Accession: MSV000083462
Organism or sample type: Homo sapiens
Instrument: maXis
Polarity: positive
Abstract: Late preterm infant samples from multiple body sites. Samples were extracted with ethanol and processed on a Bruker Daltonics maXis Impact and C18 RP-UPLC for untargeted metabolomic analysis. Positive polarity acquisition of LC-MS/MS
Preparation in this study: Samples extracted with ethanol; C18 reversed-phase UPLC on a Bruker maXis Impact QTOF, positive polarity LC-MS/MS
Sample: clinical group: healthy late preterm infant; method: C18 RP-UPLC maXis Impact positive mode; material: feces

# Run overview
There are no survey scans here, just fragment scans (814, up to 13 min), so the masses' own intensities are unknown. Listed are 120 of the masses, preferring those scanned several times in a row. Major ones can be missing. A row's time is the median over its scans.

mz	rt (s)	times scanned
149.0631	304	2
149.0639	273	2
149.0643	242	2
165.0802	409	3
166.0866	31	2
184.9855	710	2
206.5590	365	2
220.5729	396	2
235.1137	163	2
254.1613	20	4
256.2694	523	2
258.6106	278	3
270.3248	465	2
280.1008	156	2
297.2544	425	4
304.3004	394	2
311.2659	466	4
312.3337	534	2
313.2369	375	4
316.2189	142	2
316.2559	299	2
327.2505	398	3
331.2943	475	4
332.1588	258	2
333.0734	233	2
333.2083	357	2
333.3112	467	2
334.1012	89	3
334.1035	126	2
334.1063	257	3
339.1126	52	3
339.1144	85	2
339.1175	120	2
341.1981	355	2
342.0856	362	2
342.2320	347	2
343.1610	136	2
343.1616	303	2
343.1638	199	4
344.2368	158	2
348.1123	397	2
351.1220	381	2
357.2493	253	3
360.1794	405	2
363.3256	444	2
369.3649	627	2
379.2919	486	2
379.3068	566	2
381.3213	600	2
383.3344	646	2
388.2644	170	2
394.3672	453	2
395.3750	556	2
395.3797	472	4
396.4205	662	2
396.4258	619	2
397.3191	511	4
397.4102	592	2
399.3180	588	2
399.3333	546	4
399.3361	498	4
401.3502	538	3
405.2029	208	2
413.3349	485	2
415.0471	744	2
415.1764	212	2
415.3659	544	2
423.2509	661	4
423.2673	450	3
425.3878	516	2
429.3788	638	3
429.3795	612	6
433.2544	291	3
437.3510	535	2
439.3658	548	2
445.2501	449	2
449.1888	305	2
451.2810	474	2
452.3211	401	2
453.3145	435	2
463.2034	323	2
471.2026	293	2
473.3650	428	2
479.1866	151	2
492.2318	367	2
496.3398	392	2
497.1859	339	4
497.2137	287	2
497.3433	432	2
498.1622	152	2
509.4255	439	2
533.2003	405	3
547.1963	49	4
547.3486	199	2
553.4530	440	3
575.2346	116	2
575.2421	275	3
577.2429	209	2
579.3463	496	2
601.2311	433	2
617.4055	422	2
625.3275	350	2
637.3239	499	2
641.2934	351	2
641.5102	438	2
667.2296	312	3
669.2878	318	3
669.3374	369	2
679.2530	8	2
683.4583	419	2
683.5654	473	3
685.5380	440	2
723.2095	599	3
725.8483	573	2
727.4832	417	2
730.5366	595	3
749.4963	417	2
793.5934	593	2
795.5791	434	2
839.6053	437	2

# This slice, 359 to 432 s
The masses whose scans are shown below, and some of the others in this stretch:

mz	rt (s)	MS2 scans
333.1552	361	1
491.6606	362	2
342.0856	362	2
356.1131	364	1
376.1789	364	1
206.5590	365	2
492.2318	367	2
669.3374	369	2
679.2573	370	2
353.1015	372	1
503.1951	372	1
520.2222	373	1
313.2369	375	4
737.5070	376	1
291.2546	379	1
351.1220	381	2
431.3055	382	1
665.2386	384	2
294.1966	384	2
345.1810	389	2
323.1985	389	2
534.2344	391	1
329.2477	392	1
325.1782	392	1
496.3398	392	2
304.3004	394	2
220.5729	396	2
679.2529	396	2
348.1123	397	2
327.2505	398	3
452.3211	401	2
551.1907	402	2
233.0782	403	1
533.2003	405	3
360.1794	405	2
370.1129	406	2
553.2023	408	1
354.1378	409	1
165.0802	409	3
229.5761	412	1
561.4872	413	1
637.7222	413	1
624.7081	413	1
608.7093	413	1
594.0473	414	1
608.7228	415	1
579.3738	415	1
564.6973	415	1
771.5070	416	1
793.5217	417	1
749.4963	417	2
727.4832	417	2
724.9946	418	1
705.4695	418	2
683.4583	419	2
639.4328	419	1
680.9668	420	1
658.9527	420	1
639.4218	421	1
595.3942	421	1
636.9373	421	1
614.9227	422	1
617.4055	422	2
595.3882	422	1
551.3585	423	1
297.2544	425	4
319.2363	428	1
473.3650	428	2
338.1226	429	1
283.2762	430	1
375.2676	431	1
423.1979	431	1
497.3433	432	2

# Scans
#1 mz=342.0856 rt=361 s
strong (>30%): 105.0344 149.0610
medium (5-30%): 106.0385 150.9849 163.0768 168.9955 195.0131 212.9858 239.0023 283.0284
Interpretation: Formula candidates: C10H21N3O6PS+ 0.27.

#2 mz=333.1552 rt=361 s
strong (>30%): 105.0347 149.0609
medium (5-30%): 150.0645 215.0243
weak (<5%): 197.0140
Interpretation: Tentatively Diethylene glycol dibenzoate, O=C(OCCOCCOC(=O)c1ccccc1)c1ccccc1 (C18H18O5, [M+NH4]+). The selected precursor is its M+1 isotope peak. (p = 0.59)

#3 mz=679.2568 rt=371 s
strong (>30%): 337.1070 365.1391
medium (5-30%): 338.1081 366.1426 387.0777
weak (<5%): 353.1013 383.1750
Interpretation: Ion formula probably C38H40NaO10+. Another ion of the same compound would help confirm this. (p = 0.72)

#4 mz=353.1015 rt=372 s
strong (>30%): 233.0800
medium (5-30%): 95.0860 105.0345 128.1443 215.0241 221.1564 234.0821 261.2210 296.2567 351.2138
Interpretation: Ion C18H18NaO6+, likely [M+Na]+ of C18H18O6; structure open. This scan alone may not settle the call. (p = 0.84).
Peak assignments: 105.0345: C7H5O+; 95.0860: C7H11+
Candidates for C18H18O6 [M+Na]+, with the chance of each: O=C(OCCOCCOC(=O)c1ccccc1O)c1ccccc1 (in silico) 18%; other 82%

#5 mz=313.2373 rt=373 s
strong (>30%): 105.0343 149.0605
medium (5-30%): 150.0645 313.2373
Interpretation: Formula candidates: C18H33O4+ 0.79. If right, neutral C18H32O4, [M+H]+. If C18H33O4+: fragment formulas: 149.0605 C9H9O2+, 105.0343 C7H5O+.

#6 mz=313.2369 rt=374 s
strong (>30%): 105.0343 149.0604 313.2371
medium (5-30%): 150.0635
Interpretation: Formula candidates: C18H33O4+ 0.76. If right, neutral C18H32O4, [M+H]+. If C18H33O4+: peaks explained: 149.0604 C9H9O2+, 105.0343 C7H5O+.

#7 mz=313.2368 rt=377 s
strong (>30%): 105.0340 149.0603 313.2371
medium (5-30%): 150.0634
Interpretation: Formula candidates: C18H33O4+ 0.61. If right, neutral C18H32O4, [M+H]+. If C18H33O4+: fragment formulas: 149.0603 C9H9O2+, 105.0340 C7H5O+.

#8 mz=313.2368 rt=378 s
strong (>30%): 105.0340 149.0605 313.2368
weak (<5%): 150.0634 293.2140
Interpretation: Formula candidates: C18H33O4+ 0.77. If right, neutral C18H32O4, [M+H]+. If C18H33O4+: fragment formulas: 149.0605 C9H9O2+, 105.0340 C7H5O+.

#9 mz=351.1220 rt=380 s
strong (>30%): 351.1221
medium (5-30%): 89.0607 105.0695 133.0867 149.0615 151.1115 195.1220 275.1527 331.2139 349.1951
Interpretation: The ion is C21H19O5+. This scan alone may not settle the call.

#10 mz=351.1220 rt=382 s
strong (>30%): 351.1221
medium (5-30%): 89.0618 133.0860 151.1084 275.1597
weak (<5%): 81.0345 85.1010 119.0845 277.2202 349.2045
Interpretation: The ion is C21H19O5+. This scan alone may not settle the call.

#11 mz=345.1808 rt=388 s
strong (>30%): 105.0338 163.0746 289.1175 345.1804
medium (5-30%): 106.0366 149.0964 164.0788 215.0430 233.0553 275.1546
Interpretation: Ion C15H31NaO5P+, likely [M+Na]+ of C15H31O5P; structure open. (p = 0.73). Likely class: Organic phosphonic acids and derivatives. This scan alone may not settle the call.
Peak assignments: 345.1804: precursor; 289.1175: C11H23NaO5P+ loss of C4H8; 233.0553: C7H15NaO5P+ loss of C8H16; 215.0430: C7H13NaO4P+ loss of C8H18O; 149.0964: C10H13O+; 105.0338: C7H5O+
Candidates for C15H31O5P [M+Na]+, with the chance of each: butyl 3-dibutoxyphosphorylpropanoate, CCCCOC(=O)CCP(=O)(OCCCC)OCCCC 33%; butyl 2-dibutoxyphosphorylpropanoate, CCCCOC(=O)C(C)P(=O)(OCCCC)OCCCC 5%; other 62%

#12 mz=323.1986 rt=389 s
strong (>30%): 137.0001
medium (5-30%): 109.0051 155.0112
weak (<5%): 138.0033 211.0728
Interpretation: Comes out with scan 11, and together they fit one molecule, C15H31O5P, as [M+Na]+ there and [M+H]+ here. Likely butyl 3-dibutoxyphosphorylpropanoate, CCCCOC(=O)CCP(=O)(OCCCC)OCCCC (C15H31O5P, [M+H]+). (p = 0.72).
Peak assignments: 137.0001: C3H6O4P+ loss of C12H26O; 109.0051: C2H6O3P+
Candidates for C15H31O5P [M+H]+, with the chance of each: butyl 3-dibutoxyphosphorylpropanoate, CCCCOC(=O)CCP(=O)(OCCCC)OCCCC 72%; other 28%

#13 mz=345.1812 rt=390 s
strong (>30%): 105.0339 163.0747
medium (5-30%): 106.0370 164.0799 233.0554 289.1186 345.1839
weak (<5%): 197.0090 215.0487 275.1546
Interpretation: Appears at about the same time as scan 12, and together they fit one molecule, C15H31O5P, as [M+H]+ there and [M+Na]+ here. So this ion is probably C15H31NaO5P+.
Peak assignments: 345.1839: precursor; 289.1186: C11H23NaO5P+ loss of C4H8; 233.0554: C7H15NaO5P+ loss of C8H16; 105.0339: C7H5O+
Candidates for C15H31O5P [M+Na]+, with the chance of each: butyl 3-dibutoxyphosphorylpropanoate, CCCCOC(=O)CCP(=O)(OCCCC)OCCCC 33%; butyl 2-dibutoxyphosphorylpropanoate, CCCCOC(=O)C(C)P(=O)(OCCCC)OCCCC 5%; other 62%

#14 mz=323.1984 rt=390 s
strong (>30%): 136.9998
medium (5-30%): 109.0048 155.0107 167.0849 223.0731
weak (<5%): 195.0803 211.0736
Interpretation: Elutes with scan 11, and together they fit one molecule, C15H31O5P, as [M+Na]+ there and [M+H]+ here. Likely butyl 3-dibutoxyphosphorylpropanoate, CCCCOC(=O)CCP(=O)(OCCCC)OCCCC (C15H31O5P, [M+H]+). (p = 0.70).
Peak assignments: 223.0731: C8H16O5P+ loss of C7H16; 211.0736: C7H16O5P+ loss of C8H16; 195.0803: C7H16O4P+ loss of C8H16O; 155.0107: C3H8O5P+ loss of C12H24; 136.9998: C3H6O4P+ loss of C12H26O; 109.0048: C2H6O3P+
Candidates for C15H31O5P [M+H]+, with the chance of each: butyl 3-dibutoxyphosphorylpropanoate, CCCCOC(=O)CCP(=O)(OCCCC)OCCCC 70%; other 30%

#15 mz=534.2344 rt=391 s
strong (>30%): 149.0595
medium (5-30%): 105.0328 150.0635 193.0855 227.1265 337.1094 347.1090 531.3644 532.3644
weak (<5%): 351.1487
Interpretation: Ion C27H36NO10+, likely [M+NH4]+ of C27H32O10; structure open. This scan alone may not settle the call. (p = 0.86).
Peak assignments: 227.1265: C12H19O4+; 193.0855: C11H13O3+; 149.0595: C9H9O2+; 105.0328: C7H5O+
Candidates for C27H32O10 [M+NH4]+, with the chance of each: O=C(CCCC(=O)OCCOCCOC(=O)c1ccccc1)OCCOCCOC(=O)c1ccccc1 (in silico) 13%; CC(CC(=O)OCCOCCOC(=O)c1ccccc1)C(=O)OCCOCCOC(=O)c1ccccc1 (in silico) 3%; other 84%

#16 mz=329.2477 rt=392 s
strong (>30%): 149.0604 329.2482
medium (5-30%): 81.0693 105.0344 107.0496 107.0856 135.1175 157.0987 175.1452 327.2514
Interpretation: Tentatively the lipid FA 22:6 (C22H32O2, [M+H]+). (p = 0.62).
Peak assignments: 329.2482: precursor; 149.0604: C9H9O2+ loss of C13H24; 135.1175: C10H15+ loss of C12H18O2; 107.0856: C8H11+; 107.0496: C7H7O+; 105.0344: C7H5O+; 81.0693: C6H9+

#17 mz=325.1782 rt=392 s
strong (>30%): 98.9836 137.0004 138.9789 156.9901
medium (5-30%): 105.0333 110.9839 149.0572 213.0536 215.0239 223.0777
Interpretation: Ion C14H30O6P+, likely [M+H]+ of C14H29O6P; structure open. (p = 0.76).
Peak assignments: 213.0536: C6H14O6P+ loss of C8H16; 156.9901: C2H6O6P+ loss of C12H24; 138.9789: C2H4O5P+ loss of C12H26O; 137.0004: C3H6O4P+ loss of C11H24O2; 110.9839: CH4O4P+; 105.0333: C7H5O+; 98.9836: H4O4P+
Candidates for C14H29O6P [M+H]+, with the chance of each: CCCCOC(=O)COP(=O)(OCCCC)OCCCC (in silico) 10%; other 90%

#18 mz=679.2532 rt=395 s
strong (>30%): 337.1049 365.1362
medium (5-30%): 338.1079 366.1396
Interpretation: Ion formula probably C38H40NaO10+. Another ion of the same compound would help confirm this. (p = 0.62)

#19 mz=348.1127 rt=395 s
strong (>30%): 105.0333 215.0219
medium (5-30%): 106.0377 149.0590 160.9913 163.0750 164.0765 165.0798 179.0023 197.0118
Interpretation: Unknown.

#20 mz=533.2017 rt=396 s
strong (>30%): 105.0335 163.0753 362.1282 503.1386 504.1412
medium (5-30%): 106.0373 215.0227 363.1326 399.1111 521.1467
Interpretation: Ion formula probably C26H26FN8O4+. The call may need more than this one scan. (p = 0.75).
Candidates for C26H25FN8O4 [M+H]+, with the chance of each: C#CCN(Cc1cc2c(=O)[nH]c(C)nc2cc1C)c1ccc(C(=O)NC(CCc2nn[nH]n2)C(=O)O)c(F)c1 57%; other 43%

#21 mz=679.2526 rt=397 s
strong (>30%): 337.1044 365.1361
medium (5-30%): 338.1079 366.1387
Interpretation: Formula candidates: C40H39O10+ 0.20.

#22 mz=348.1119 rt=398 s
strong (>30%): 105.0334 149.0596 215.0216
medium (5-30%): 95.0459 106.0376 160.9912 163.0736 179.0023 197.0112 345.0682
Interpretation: Formula candidates: C16H19N3O4P+ 0.10.

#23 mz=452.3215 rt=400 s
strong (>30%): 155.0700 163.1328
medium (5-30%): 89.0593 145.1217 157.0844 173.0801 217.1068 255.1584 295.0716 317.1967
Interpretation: Tentatively Bis[2-(2-butoxyethoxy)ethyl] hexandioate, CCCCOCCOCCOC(=O)CCCCC(=O)OCCOCCOCCCC (C22H42O8, [M+NH4]+). This scan alone may not settle the call. (p = 0.51).
Peak assignments: 217.1068: C10H17O5+; 173.0801: C8H13O4+; 163.1328: C8H19O3+; 157.0844: C8H13O3+; 155.0700: C8H11O3+; 145.1217: C8H17O2+; 89.0593: C4H9O2+
Candidates for C22H42O8 [M+NH4]+, with the chance of each: Bis[2-(2-butoxyethoxy)ethyl] hexandioate, CCCCOCCOCCOC(=O)CCCCC(=O)OCCOCCOCCCC 51%; bis[2-(2-butoxyethoxy)ethyl] 2-propylpropanedioate, CCCCOCCOCCOC(=O)C(CCC)C(=O)OCCOCCOCCCC 4%; bis[2-(2-butoxyethoxy)ethyl] 3-methylpentanedioate, CCCCOCCOCCOC(=O)CC(C)CC(=O)OCCOCCOCCCC 3%; other 42%

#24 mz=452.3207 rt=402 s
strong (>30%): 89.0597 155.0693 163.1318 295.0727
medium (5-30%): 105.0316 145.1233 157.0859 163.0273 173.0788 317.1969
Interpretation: Tentatively Bis[2-(2-butoxyethoxy)ethyl] hexandioate, CCCCOCCOCCOC(=O)CCCCC(=O)OCCOCCOCCCC (C22H42O8, [M+NH4]+). (p = 0.63).
Peak assignments: 163.1318: C8H19O3+; 157.0859: C8H13O3+; 155.0693: C8H11O3+; 145.1233: C8H17O2+; 89.0597: C4H9O2+
Candidates for C22H42O8 [M+NH4]+, with the chance of each: Bis[2-(2-butoxyethoxy)ethyl] hexandioate, CCCCOCCOCCOC(=O)CCCCC(=O)OCCOCCOCCCC 63%; bis[2-[2-(2-methylpropoxy)ethoxy]ethyl] hexanedioate, CC(C)COCCOCCOC(=O)CCCCC(=O)OCCOCCOCC(C)C 5%; other 32%

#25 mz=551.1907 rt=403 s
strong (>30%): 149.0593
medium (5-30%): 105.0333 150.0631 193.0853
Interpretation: The ion is C30H31O10+. This scan alone may not settle the call. (p = 0.97).
Peak assignments: 193.0853: C11H13O3+; 149.0593: C9H9O2+; 105.0333: C7H5O+

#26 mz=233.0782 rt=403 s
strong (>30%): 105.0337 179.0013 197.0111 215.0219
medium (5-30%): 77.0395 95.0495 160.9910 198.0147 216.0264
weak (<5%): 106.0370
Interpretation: The ion is C11H14NaO4+. Another ion of the same compound would help confirm this. Some main peaks are unassigned, so the spectrum may be mixed.

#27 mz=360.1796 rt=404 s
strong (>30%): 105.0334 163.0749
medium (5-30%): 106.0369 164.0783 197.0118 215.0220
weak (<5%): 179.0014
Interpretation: Tentatively Di(propylene glycol) dibenzoate, CC(COCC(C)OC(=O)c1ccccc1)OC(=O)c1ccccc1 (C20H22O5, [M+NH4]+). (p = 0.62). Likely class: Benzene and substituted derivatives.
Peak assignments: 163.0749: C10H11O2+ loss of C10H15NO3; 105.0334: C7H5O+
Candidates for C20H22O5 [M+NH4]+, with the chance of each: Di(propylene glycol) dibenzoate, CC(COCC(C)OC(=O)c1ccccc1)OC(=O)c1ccccc1 62%; 2-(2-benzoyloxypropoxy)propyl benzoate, CC(COC(=O)c1ccccc1)OCC(C)OC(=O)c1ccccc1 14%; 2-(1-benzoyloxypropan-2-yloxy)propyl benzoate, CC(COC(=O)c1ccccc1)OC(C)COC(=O)c1ccccc1 6%; 3-(3-benzoyloxypropoxy)propyl benzoate, O=C(OCCCOCCCOC(=O)c1ccccc1)c1ccccc1 4%; other 14%

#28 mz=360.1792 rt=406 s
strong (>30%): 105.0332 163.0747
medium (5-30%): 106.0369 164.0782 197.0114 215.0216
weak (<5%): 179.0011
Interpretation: Tentatively Di(propylene glycol) dibenzoate, CC(COCC(C)OC(=O)c1ccccc1)OC(=O)c1ccccc1 (C20H22O5, [M+NH4]+). (p = 0.62). Likely class: Benzene and substituted derivatives.
Peak assignments: 163.0747: C10H11O2+ loss of C10H15NO3; 105.0332: C7H5O+
Candidates for C20H22O5 [M+NH4]+, with the chance of each: Di(propylene glycol) dibenzoate, CC(COCC(C)OC(=O)c1ccccc1)OC(=O)c1ccccc1 62%; 2-(2-benzoyloxypropoxy)propyl benzoate, CC(COC(=O)c1ccccc1)OCC(C)OC(=O)c1ccccc1 14%; 2-(1-benzoyloxypropan-2-yloxy)propyl benzoate, CC(COC(=O)c1ccccc1)OC(C)COC(=O)c1ccccc1 6%; 3-(3-benzoyloxypropoxy)propyl benzoate, O=C(OCCCOCCCOC(=O)c1ccccc1)c1ccccc1 4%; other 14%

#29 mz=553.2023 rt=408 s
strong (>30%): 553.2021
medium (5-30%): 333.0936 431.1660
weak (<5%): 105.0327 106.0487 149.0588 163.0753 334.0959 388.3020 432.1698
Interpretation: Ion C28H34NaO10+, likely [M+Na]+ of C28H34O10; structure open. (p = 0.74).
Peak assignments: 553.2021: precursor; 163.0753: C10H11O2+
Candidates for C28H34O10 [M+Na]+, with the chance of each: bis[2-(2-benzoyloxyethoxy)ethyl] hexanedioate, O=C(CCCCC(=O)OCCOCCOC(=O)c1ccccc1)OCCOCCOC(=O)c1ccccc1 7%; O=C(CCC(=O)OCCOCCOC(=O)c1ccccc1)OCCCOCCCOC(=O)c1ccccc1 (in silico) 4%; other 89%

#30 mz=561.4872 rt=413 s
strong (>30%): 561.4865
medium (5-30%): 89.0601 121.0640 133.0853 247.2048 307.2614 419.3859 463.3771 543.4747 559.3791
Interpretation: The ion is C36H65O4+. This scan alone may not settle the call. (p = 0.97).
Peak assignments: 561.4865: precursor; 543.4747: C36H63O3+ loss of H2O; 463.3771: C29H51O4+ loss of C7H14; 419.3859: C28H51O2+ loss of C8H14O2; 307.2614: C20H35O2+; 247.2048: C17H27O+; 121.0640: C8H9O+

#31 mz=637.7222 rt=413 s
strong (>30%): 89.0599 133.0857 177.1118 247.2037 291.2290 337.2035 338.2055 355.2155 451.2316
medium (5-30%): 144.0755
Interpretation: By mass alone: 144.0755 C5H10N3O2+, 89.0599 C4H9O2+. Often a marker: 89.0599 (polyethylene glycol unit); isomers are possible.

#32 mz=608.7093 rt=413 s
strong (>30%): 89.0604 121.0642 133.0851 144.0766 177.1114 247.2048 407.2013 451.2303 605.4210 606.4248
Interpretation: By mass alone: 89.0604 C4H9O2+. Often a marker: 89.0604 (polyethylene glycol unit); isomers are possible.

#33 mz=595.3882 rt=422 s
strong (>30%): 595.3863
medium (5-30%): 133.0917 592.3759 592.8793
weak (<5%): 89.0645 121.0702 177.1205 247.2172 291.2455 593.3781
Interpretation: Ion formula probably C31H56NaO9+. This scan alone may not settle the call.

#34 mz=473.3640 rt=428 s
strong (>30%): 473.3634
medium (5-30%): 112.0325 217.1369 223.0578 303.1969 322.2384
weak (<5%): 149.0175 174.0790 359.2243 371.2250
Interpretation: Ion formula probably C30H49O4+. This scan alone may not settle the call.

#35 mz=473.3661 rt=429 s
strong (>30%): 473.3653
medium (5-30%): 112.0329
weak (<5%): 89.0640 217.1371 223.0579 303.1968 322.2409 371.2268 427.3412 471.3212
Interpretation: Ion formula probably C30H49O4+. This scan alone may not settle the call.

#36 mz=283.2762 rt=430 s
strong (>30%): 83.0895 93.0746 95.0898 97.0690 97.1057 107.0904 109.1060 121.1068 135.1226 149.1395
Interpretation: Not annotated.

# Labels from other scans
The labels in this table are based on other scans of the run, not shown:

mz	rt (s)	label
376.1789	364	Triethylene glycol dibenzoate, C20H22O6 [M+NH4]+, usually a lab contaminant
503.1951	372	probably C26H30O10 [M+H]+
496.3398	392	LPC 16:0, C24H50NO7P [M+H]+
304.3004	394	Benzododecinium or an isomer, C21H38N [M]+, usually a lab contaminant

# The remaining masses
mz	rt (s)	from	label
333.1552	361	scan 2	perhaps an isotope peak of C18H22NO5+
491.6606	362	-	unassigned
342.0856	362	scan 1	unassigned
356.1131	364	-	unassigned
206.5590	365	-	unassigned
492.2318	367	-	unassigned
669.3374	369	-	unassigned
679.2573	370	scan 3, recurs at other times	tentatively C38H40NaO10+ (perhaps background, or a peak's tail)
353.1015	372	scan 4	probably C18H18O6 [M+Na]+
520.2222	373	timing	probably [M+NH4]+ of the molecule that gives 503.1951 (C26H30O10)
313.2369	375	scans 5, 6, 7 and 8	unassigned
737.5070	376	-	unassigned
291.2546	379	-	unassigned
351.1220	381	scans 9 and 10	probably C21H19O5+
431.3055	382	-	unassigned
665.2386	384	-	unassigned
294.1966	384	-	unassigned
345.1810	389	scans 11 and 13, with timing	probably [M+Na]+ of the molecule that gives 323.1985 (likely butyl 3-dibutoxyphosphorylpropanoate), usually a lab contaminant
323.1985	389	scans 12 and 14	likely butyl 3-dibutoxyphosphorylpropanoate, C15H31O5P [M+H]+, usually a lab contaminant
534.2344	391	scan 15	probably C27H32O10 [M+NH4]+
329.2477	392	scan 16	tentatively FA 22:6, C22H32O2 [M+H]+
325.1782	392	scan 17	probably C14H29O6P [M+H]+
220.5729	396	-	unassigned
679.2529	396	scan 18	tentatively C38H40NaO10+
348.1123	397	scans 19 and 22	unassigned
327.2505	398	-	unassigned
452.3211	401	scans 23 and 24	tentatively Bis[2-(2-butoxyethoxy)ethyl] hexandioate, C22H42O8 [M+NH4]+, usually a lab contaminant
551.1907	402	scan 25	probably C30H31O10+
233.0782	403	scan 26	probably C11H14NaO4+ (the spectrum may be mixed)
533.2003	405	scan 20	tentatively C26H26FN8O4+
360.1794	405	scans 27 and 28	tentatively Di(propylene glycol) dibenzoate, C20H22O5 [M+NH4]+, usually a lab contaminant
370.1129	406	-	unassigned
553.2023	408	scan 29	probably C28H34O10 [M+Na]+
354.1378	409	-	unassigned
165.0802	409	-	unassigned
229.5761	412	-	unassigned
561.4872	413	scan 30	probably C36H65O4+
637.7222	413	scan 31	unassigned
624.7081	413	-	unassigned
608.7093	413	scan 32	unassigned
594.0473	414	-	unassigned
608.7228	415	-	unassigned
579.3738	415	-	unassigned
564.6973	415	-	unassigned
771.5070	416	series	likely a PEG-type polymer or detergent, one of a series 44.026 Da apart in neutral mass
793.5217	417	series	likely a PEG-type polymer or detergent, one of a series 44.026 Da apart in neutral mass
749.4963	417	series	likely a PEG-type polymer or detergent, one of a series 44.026 Da apart in neutral mass
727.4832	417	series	likely a PEG-type polymer or detergent, one of a series 44.026 Da apart in neutral mass
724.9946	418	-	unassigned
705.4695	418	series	likely a PEG-type polymer or detergent, one of a series 44.026 Da apart in neutral mass
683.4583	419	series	likely a PEG-type polymer or detergent, one of a series 44.026 Da apart in neutral mass
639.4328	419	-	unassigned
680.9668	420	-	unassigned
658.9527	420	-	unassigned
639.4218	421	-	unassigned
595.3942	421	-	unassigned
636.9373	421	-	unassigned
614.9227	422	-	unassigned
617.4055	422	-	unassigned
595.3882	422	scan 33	tentatively C31H56NaO9+
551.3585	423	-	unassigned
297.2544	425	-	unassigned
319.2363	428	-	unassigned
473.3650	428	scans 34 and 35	tentatively C30H49O4+
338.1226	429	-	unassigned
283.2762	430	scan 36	unassigned
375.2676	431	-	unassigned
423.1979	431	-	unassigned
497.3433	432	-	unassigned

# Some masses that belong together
- At 372 s, 2 masses probably come from one molecule, C26H30O10: 503.1951 [M+H]+ and 520.2222 [M+NH4]+.
- At 389 s, 2 masses probably come from one molecule, likely butyl 3-dibutoxyphosphorylpropanoate (C15H31O5P), usually a lab contaminant: 323.1985 [M+H]+ and 345.1810 [M+Na]+.